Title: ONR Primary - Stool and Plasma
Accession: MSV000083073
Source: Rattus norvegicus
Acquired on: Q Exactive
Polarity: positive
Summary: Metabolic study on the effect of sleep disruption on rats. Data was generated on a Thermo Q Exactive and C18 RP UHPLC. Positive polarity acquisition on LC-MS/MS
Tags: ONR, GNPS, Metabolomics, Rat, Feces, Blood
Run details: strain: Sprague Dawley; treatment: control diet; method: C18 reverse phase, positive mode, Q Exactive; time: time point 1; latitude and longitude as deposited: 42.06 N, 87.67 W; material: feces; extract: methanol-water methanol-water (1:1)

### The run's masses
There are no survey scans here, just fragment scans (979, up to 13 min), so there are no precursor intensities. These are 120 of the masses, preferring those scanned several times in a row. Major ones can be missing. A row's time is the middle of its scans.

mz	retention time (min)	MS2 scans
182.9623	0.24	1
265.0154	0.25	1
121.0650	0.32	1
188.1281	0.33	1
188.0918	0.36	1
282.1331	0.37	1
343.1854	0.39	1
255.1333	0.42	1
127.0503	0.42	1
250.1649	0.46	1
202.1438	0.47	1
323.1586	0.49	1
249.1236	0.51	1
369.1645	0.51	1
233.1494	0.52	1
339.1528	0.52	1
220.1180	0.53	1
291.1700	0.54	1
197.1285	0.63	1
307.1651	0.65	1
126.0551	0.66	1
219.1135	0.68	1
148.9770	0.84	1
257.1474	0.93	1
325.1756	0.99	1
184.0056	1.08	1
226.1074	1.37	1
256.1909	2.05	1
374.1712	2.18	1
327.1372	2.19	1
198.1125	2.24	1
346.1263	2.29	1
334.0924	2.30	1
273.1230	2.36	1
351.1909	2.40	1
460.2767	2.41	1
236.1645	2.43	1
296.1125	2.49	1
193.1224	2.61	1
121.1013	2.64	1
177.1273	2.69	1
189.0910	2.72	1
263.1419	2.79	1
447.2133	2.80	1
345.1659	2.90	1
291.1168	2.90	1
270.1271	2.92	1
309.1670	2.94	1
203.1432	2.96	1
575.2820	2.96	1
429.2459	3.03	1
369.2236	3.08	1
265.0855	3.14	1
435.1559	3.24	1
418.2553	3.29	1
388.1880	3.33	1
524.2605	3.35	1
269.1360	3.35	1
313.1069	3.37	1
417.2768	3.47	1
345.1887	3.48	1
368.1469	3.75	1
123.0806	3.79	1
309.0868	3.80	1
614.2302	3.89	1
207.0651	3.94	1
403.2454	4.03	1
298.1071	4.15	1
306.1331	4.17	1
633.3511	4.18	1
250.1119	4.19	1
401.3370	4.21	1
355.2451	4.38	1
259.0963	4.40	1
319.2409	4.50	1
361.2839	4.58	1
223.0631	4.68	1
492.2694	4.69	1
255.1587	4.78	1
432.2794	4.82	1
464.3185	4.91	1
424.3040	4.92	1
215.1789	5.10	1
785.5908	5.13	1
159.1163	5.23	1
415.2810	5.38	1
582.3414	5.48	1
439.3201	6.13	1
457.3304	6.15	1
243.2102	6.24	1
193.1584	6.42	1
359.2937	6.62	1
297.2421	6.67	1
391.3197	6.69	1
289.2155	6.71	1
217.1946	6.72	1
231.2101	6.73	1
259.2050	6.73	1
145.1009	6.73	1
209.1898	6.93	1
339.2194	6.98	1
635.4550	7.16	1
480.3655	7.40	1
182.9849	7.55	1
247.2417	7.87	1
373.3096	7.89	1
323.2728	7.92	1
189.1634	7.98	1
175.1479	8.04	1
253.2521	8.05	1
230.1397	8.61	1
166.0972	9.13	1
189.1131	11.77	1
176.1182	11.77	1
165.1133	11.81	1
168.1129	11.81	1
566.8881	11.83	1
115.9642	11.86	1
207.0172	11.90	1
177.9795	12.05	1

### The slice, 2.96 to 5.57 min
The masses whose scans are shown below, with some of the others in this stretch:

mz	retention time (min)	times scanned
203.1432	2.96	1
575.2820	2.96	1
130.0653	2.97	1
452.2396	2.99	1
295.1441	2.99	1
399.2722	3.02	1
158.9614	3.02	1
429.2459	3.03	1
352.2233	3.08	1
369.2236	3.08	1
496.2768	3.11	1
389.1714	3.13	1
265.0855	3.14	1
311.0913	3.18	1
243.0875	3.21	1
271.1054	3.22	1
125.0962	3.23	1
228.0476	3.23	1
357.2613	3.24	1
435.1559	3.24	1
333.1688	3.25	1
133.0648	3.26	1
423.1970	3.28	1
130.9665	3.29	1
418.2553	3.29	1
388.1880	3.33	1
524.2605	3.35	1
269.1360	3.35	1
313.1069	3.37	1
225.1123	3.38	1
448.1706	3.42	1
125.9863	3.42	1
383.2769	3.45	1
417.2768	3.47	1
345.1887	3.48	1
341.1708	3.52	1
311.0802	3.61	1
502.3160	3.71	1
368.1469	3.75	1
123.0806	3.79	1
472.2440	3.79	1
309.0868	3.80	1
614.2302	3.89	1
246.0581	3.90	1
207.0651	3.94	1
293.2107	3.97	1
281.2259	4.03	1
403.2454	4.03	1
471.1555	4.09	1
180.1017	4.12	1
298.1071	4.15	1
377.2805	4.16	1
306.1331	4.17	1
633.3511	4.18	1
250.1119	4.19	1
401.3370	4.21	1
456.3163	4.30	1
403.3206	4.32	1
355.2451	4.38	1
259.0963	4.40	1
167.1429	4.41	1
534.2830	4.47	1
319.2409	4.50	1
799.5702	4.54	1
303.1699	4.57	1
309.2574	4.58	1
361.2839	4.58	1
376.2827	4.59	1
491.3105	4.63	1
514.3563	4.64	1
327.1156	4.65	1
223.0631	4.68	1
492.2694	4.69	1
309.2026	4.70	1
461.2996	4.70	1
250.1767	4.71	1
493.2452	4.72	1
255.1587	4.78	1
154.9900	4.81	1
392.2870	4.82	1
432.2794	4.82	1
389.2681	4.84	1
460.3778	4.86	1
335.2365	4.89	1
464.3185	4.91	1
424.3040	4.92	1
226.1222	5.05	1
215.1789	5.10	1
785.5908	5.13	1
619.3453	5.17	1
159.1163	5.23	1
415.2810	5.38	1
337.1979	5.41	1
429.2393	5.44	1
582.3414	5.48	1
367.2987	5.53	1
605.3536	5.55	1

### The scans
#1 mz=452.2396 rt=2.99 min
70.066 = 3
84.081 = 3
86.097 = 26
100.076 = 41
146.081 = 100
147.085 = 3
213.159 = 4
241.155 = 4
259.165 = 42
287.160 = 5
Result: Likely formula C22H33N3O7 ([M+H]+, ion C22H34N3O7+).
Peaks:
- m/z 86.097 C5H12N+
- m/z 100.076 C5H10NO+
- m/z 146.081 C6H12NO3+
- m/z 213.159 C11H21N2O2+
- m/z 259.165 C12H23N2O4+
- m/z 287.160 C13H23N2O5+

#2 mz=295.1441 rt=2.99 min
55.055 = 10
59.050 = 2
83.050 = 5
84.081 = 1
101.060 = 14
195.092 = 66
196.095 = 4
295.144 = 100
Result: Tentatively 5-(2-phenylbenzimidazol-1-yl)pentanoic acid, O=C(O)CCCCn1c(-c2ccccc2)nc2ccccc21 (C18H18N2O2, [M+H]+).
Chance of each structure for C18H18N2O2 [M+H]+:
- 0.62 5-(2-phenylbenzimidazol-1-yl)pentanoic acid, O=C(O)CCCCn1c(-c2ccccc2)nc2ccccc21
- 0.03 5-(acridin-9-ylamino)pentanoic acid, O=C(O)CCCCNc1c2ccccc2nc2ccccc12
- 0.35 not listed
Peaks:
- m/z 55.055 C4H7+
- m/z 83.050 C5H7O+
- m/z 101.060 C5H9O2+
- m/z 195.092 C13H11N2+
- m/z 295.144 C18H19N2O2+ (precursor)

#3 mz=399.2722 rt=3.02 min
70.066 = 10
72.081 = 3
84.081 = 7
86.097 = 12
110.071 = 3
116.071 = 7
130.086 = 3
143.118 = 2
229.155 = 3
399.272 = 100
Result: Fragments with one fitting formula: 116.071 C5H10NO2+, 110.071 C5H8N3+, 86.097 C5H12N+, 84.081 C5H10N+, 72.081 C4H10N+, 70.066 C4H8N+.

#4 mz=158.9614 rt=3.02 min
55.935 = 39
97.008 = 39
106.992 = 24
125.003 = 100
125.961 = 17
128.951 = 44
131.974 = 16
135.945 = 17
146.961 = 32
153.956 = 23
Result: Likely salt cluster ion.

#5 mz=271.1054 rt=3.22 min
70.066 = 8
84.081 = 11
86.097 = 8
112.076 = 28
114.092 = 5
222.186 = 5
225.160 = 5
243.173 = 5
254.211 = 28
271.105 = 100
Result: Likely formula C13H16N2O3 ([M+Na]+, ion C13H16N2NaO3+). This ion alone may not settle the call.
Peaks:
- m/z 70.066 C4H8N+
- m/z 84.081 C5H10N+
- m/z 86.097 C5H12N+
- m/z 112.076 C6H10NO+
- m/z 114.092 C6H12NO+
- m/z 271.105 C13H16N2NaO3+ (precursor)

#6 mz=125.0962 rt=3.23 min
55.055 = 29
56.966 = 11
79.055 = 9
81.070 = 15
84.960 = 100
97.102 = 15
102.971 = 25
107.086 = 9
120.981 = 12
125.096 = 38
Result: Likely formula C8H12O ([M+H]+, ion C8H13O+). Some main peaks are unassigned, so the spectrum may be mixed.

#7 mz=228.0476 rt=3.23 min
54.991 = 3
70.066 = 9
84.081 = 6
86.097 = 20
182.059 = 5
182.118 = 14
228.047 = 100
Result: Fragments with one fitting formula: 70.066 C4H8N+.

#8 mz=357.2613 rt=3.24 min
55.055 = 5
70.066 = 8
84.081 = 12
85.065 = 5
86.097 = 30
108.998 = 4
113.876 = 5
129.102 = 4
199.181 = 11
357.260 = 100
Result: Fragments with one fitting formula: 129.102 C6H13N2O+, 86.097 C5H12N+, 85.065 C5H9O+, 84.081 C5H10N+, 70.066 C4H8N+.

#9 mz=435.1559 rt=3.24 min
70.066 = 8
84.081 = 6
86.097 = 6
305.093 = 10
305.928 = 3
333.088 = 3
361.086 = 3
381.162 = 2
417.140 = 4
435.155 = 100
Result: Likely formula C19H28N2O6S ([M+Na]+, ion C19H28N2NaO6S+).
Chance of each structure for C19H28N2O6S [M+Na]+:
- 0.17 CC(C)(CO)C(O)C(=O)NCCC(=O)NCCSC(=O)C(O)c1ccccc1 (in silico)
- 0.05 CC(C)(CO)C(O)C(=O)NCCC(=O)NCCSC(=O)Cc1ccc(O)cc1 (in silico)
- 0.78 not listed
Peaks:
- m/z 70.066 C4H8N+
- m/z 84.081 C5H10N+
- m/z 86.097 C5H12N+
- m/z 305.093 C13H18N2NaO3S+
- m/z 333.088 C14H18N2NaO4S+
- m/z 381.162 C19H27NO5S+•
- m/z 435.155 C19H28N2NaO6S+ (precursor)

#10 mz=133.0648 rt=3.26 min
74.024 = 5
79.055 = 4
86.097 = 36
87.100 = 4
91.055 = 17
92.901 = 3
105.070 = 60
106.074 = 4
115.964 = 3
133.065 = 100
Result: Precursor loses CO to 105.070, C2H2O to 91.055. Fragments with one fitting formula: 105.070 C8H9+, 91.055 C7H7+, 86.097 C5H12N+, 79.055 C6H7+.

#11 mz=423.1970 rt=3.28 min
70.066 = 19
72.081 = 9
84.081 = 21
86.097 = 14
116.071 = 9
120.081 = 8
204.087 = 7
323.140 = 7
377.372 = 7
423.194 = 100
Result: Fragments with one fitting formula: 120.081 C8H10N+, 116.071 C5H10NO2+, 86.097 C5H12N+, 84.081 C5H10N+, 72.081 C4H10N+, 70.066 C4H8N+.

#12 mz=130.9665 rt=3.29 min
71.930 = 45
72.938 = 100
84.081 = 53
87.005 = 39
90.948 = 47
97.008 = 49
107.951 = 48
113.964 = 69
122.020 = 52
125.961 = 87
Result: Likely inorganic or metal-containing ion.

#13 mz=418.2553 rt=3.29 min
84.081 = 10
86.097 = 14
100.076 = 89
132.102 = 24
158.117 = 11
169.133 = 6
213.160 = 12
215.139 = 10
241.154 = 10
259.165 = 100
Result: Ion formula probably C19H36N3O7+.
Peaks:
- m/z 84.081 C5H10N+
- m/z 86.097 C5H12N+
- m/z 100.076 C5H10NO+
- m/z 132.102 C6H14NO2+
- m/z 158.117 C8H16NO2+
- m/z 169.133 C9H17N2O+
- m/z 213.160 C11H21N2O2+
- m/z 215.139 C10H19N2O3+
- m/z 241.154 C12H21N2O3+
- m/z 259.165 C12H23N2O4+

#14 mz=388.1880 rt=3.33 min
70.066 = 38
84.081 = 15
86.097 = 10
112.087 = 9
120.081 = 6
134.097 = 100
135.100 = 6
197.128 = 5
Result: Fragments with one fitting formula: 134.097 C9H12N+, 120.081 C8H10N+, 112.087 C5H10N3+, 86.097 C5H12N+, 84.081 C5H10N+, 70.066 C4H8N+.

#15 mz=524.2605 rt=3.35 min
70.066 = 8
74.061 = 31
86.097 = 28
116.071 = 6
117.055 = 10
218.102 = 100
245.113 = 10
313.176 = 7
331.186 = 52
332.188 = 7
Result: Fragments with one fitting formula: 117.055 C5H9O3+, 116.071 C5H10NO2+, 86.097 C5H12N+, 74.061 C3H8NO+, 70.066 C4H8N+.

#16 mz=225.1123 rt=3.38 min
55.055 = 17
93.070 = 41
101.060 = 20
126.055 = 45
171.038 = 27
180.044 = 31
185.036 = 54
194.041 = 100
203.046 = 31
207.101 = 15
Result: Ion formula C12H17O4+; adduct and structure open. This ion alone may not settle the call. Some main peaks are unassigned, so the spectrum may be mixed.

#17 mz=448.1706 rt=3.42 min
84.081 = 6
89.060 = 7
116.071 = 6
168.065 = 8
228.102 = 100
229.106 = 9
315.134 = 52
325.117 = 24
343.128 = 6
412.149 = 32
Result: Fragments with one fitting formula: 116.071 C5H10NO2+, 89.060 C4H9O2+, 84.081 C5H10N+.

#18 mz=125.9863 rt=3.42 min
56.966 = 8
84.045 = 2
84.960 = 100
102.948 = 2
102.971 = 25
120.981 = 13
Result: Probably not a sample metabolite as such: calcium adduct ion, CaC3H4NO2+.

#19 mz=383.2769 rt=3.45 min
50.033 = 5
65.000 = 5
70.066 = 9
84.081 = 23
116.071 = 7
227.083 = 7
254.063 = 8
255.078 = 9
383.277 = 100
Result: Fragments with one fitting formula: 116.071 C5H10NO2+, 84.081 C5H10N+, 70.066 C4H8N+.

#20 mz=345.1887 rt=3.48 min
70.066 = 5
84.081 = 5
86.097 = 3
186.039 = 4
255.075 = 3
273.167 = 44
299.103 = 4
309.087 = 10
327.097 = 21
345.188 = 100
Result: Fragments with one fitting formula: 86.097 C5H12N+, 84.081 C5H10N+, 70.066 C4H8N+.

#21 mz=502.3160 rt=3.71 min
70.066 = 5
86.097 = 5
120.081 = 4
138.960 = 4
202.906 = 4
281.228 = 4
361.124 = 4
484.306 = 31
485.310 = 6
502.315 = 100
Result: Ion formula probably C29H44NO6+.
Peaks:
- m/z 70.066 C4H8N+
- m/z 86.097 C5H12N+
- m/z 120.081 C8H10N+
- m/z 484.306 C29H42NO5+
- m/z 502.315 C29H44NO6+ (precursor)

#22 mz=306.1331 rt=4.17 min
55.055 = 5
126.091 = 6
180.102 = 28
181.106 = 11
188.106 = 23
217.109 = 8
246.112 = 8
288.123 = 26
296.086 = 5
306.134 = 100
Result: Ion formula probably C16H20NO5+.
Peaks:
- m/z 55.055 C4H7+
- m/z 126.091 C7H12NO+
- m/z 180.102 C10H14NO2+
- m/z 217.109 C13H15NO2+•
- m/z 246.112 C14H16NO3+
- m/z 288.123 C16H18NO4+
- m/z 306.134 C16H20NO5+ (precursor)

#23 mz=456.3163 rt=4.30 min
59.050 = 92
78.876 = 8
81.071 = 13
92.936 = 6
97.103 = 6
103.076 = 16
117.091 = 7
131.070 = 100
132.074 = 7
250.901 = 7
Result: Likely formula C21H42O9 ([M+NH4]+, ion C21H46NO9+).
Chance of each structure for C21H42O9 [M+NH4]+:
- 0.15 CC(O)COC(C)COC(C)COC(C)COC(C)COC(C)COC(C)C(=O)O (in silico)
- 0.05 CC(O)COC(C)COC(C)COC(C)COC(C)COC(C)COCCC(=O)O
- 0.80 not listed
Peaks:
- m/z 59.050 C3H7O+
- m/z 81.071 C6H9+
- m/z 103.076 C5H11O2+
- m/z 117.091 C6H13O2+
- m/z 131.070 C6H11O3+

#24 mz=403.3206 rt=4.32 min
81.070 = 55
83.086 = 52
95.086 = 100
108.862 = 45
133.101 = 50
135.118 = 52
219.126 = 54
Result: Ion formula probably C26H43O3+.
Peaks:
- m/z 81.070 C6H9+
- m/z 83.086 C6H11+
- m/z 95.086 C7H11+
- m/z 133.101 C10H13+
- m/z 135.118 C10H15+

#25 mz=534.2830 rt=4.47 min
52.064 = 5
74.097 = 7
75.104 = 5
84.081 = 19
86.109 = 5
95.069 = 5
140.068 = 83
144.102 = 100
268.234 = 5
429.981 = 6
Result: Fragments with one fitting formula: 84.081 C5H10N+, 74.097 C4H12N+.

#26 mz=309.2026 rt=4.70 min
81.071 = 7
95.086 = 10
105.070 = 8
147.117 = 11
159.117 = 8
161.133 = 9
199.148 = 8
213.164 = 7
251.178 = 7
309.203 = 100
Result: Ion formula probably C16H30NaO4+.
Peaks:
- m/z 81.071 C6H9+
- m/z 95.086 C7H11+
- m/z 105.070 C8H9+
- m/z 147.117 C11H15+
- m/z 159.117 C12H15+
- m/z 161.133 C12H17+
- m/z 199.148 C15H19+
- m/z 213.164 C16H21+
- m/z 309.203 C16H30NaO4+ (precursor)

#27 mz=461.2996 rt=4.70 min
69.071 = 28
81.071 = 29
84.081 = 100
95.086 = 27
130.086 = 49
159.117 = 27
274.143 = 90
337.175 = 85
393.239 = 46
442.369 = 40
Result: Likely formula C26H40N2O5 ([M+H]+, ion C26H41N2O5+). A better scan would help confirm this.
Peaks:
- m/z 69.071 C5H9+
- m/z 81.071 C6H9+
- m/z 84.081 C5H10N+
- m/z 95.086 C7H11+
- m/z 130.086 C6H12NO2+
- m/z 159.117 C12H15+
- m/z 274.143 C16H20NO3+
- m/z 337.175 C17H25N2O5+
- m/z 393.239 C21H33N2O5+

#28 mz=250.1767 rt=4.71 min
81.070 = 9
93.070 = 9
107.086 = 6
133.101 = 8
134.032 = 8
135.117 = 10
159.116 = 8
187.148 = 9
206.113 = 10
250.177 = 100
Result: Likely formula C13H25NO2 ([M+Na]+, ion C13H25NNaO2+). This ion alone may not settle the call.
Peaks:
- m/z 81.070 C6H9+
- m/z 93.070 C7H9+
- m/z 107.086 C8H11+
- m/z 133.101 C10H13+
- m/z 135.117 C10H15+
- m/z 250.177 C13H25NNaO2+ (precursor)

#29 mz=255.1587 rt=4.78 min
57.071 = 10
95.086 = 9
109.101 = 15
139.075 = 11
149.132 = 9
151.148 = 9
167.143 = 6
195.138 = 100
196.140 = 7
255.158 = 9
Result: Likely formula C14H22O4 ([M+H]+, ion C14H23O4+).
Peaks:
- m/z 57.071 C4H9+
- m/z 95.086 C7H11+
- m/z 109.101 C8H13+
- m/z 139.075 C8H11O2+
- m/z 149.132 C11H17+
- m/z 151.148 C11H19+
- m/z 167.143 C11H19O+
- m/z 195.138 C12H19O2+
- m/z 255.158 C14H23O4+ (precursor)

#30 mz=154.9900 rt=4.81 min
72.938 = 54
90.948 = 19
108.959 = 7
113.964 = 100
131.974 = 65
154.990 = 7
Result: Likely inorganic or metal-containing ion.

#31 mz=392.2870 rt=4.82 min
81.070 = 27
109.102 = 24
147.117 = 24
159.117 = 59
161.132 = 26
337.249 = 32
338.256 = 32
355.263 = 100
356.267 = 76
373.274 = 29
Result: Likely formula C24H38O4 ([M+H]+, ion C24H39O4+). Likely class: Steroids and steroid derivatives. The selected precursor is its M+1 isotope peak.

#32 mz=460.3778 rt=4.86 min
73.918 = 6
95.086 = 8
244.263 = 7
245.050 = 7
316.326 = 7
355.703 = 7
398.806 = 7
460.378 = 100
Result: Ion formula C29H50NO3+; adduct and structure open.

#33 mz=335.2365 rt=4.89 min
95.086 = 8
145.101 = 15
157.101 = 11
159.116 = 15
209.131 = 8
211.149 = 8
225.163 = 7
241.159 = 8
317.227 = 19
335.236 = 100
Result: Ion formula probably C24H31O+. A better scan would help confirm this.
Peaks:
- m/z 95.086 C7H11+
- m/z 145.101 C11H13+
- m/z 157.101 C12H13+
- m/z 159.116 C12H15+
- m/z 211.149 C16H19+
- m/z 241.159 C17H21O+
- m/z 317.227 C24H29+
- m/z 335.236 C24H31O+ (precursor)

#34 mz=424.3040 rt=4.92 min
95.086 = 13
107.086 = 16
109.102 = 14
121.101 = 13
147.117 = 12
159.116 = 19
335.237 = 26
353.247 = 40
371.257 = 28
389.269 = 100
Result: Likely CC(CCC(=O)O)C1CCC2C3C(=O)C(O)C4CC(O)CCC4(C)C3CCC12C or a close isomer (C24H38O5, [M+NH4]+).
Chance of each structure for C24H38O5 [M+NH4]+:
- 0.14 CC(CCC(=O)O)C1CCC2C3C(=O)C(O)C4CC(O)CCC4(C)C3CCC12C
- 0.86 not listed
Peaks:
- m/z 95.086 C7H11+
- m/z 107.086 C8H11+
- m/z 109.102 C8H13+
- m/z 121.101 C9H13+
- m/z 147.117 C11H15+
- m/z 159.116 C12H15+
- m/z 335.237 C24H31O+
- m/z 353.247 C24H33O2+
- m/z 389.269 C24H37O4+

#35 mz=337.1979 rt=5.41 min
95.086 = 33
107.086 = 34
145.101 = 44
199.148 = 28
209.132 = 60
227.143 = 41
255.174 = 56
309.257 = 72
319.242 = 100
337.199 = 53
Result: Fragments with one fitting formula: 145.101 C11H13+, 107.086 C8H11+, 95.086 C7H11+.

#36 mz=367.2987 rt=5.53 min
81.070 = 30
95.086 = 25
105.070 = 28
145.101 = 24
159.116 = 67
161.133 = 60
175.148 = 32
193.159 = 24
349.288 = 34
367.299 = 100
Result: Ion formula C26H39O+; adduct and structure open.
Peaks:
- m/z 81.070 C6H9+
- m/z 95.086 C7H11+
- m/z 105.070 C8H9+
- m/z 145.101 C11H13+
- m/z 159.116 C12H15+
- m/z 161.133 C12H17+
- m/z 175.148 C13H19+
- m/z 193.159 C13H21O+
- m/z 349.288 C26H37+
- m/z 367.299 C26H39O+ (precursor)

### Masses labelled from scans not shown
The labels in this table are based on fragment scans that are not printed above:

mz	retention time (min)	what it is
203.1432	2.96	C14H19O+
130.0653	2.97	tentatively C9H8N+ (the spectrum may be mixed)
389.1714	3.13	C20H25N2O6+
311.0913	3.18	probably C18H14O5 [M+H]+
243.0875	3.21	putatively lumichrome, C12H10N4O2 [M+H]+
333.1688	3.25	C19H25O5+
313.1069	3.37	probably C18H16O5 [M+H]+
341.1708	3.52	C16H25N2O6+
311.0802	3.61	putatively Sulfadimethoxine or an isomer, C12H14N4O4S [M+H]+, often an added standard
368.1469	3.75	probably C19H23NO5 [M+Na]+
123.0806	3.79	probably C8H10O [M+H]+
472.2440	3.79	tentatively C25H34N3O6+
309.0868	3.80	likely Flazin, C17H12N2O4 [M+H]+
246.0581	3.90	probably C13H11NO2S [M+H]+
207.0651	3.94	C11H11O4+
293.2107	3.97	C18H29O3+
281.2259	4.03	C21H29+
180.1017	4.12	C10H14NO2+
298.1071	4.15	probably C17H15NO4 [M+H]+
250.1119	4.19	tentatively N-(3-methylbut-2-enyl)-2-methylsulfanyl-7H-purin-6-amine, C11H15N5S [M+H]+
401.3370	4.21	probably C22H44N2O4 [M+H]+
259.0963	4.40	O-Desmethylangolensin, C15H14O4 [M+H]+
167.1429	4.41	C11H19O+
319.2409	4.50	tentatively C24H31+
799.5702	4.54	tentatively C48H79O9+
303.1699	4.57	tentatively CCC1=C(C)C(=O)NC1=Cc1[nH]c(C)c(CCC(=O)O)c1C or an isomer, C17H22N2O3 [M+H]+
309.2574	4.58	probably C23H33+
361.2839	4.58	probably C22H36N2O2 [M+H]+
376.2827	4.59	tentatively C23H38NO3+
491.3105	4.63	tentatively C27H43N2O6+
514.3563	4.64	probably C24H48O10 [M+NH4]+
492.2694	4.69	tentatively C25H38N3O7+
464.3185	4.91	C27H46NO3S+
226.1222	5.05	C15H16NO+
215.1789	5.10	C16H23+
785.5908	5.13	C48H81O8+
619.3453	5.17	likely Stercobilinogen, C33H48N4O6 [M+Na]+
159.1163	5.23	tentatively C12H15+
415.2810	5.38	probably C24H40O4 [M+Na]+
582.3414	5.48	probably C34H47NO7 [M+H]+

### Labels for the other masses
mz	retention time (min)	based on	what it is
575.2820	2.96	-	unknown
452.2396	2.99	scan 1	probably C22H33N3O7 [M+H]+
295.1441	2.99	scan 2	tentatively 5-(2-phenylbenzimidazol-1-yl)pentanoic acid, C18H18N2O2 [M+H]+
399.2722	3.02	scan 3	unknown
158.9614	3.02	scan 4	probably a salt cluster ion
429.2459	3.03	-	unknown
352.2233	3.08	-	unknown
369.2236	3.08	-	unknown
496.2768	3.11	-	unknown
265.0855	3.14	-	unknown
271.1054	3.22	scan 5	probably C13H16N2O3 [M+Na]+
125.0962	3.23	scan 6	probably C8H12O [M+H]+ (the spectrum may be mixed)
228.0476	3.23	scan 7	unknown
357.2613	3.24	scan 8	unknown
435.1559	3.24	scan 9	probably C19H28N2O6S [M+Na]+
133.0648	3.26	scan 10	unknown
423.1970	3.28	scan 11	unknown
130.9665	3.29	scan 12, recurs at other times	probably an inorganic or metal-containing ion (perhaps background, or a peak's tail)
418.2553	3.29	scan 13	tentatively C19H36N3O7+
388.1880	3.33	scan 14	unknown
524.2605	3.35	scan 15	unknown
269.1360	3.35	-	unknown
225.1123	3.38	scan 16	probably C12H17O4+ (the spectrum may be mixed)
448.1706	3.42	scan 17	unknown
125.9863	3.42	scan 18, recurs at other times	probably a calcium adduct ion (perhaps background, or a peak's tail)
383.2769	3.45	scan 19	unknown
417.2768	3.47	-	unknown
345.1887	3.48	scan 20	unknown
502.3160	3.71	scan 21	tentatively C29H44NO6+
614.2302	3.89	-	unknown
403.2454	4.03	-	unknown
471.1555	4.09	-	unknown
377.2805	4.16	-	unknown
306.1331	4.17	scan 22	tentatively C16H20NO5+
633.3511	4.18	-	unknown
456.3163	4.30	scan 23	probably C21H42O9 [M+NH4]+
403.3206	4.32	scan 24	tentatively C26H43O3+
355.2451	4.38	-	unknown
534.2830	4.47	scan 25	unknown
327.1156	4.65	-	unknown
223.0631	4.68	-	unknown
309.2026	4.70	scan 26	tentatively C16H30NaO4+
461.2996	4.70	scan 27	probably C26H40N2O5 [M+H]+
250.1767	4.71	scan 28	probably C13H25NO2 [M+Na]+
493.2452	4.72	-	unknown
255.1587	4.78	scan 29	probably C14H22O4 [M+H]+
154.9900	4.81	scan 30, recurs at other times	probably an inorganic or metal-containing ion (perhaps background, or a peak's tail)
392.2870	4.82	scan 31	perhaps an isotope peak of C24H39O4+
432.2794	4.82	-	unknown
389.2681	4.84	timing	probably [M+H-H2O]+ of the molecule that gives 424.3040 (C24H38O5)
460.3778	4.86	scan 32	probably C29H50NO3+
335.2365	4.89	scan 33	tentatively C24H31O+
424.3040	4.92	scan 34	likely CC(CCC(=O)O)C1CCC2C3C(=O)C(O)C4CC(O)CCC4(C)C3CCC12C or an isomer, C24H38O5 [M+NH4]+
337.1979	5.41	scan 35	unknown
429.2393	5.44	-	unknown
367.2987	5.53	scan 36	C26H39O+
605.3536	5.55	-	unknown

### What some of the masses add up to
- At 4.92 min, 2 masses probably come from one molecule, likely CC(CCC(=O)O)C1CCC2C3C(=O)C(O)C4CC(O)CCC4(C)C3CCC12C or an isomer (C24H38O5): 424.3040 [M+NH4]+ and 389.2681 [M+H-H2O]+.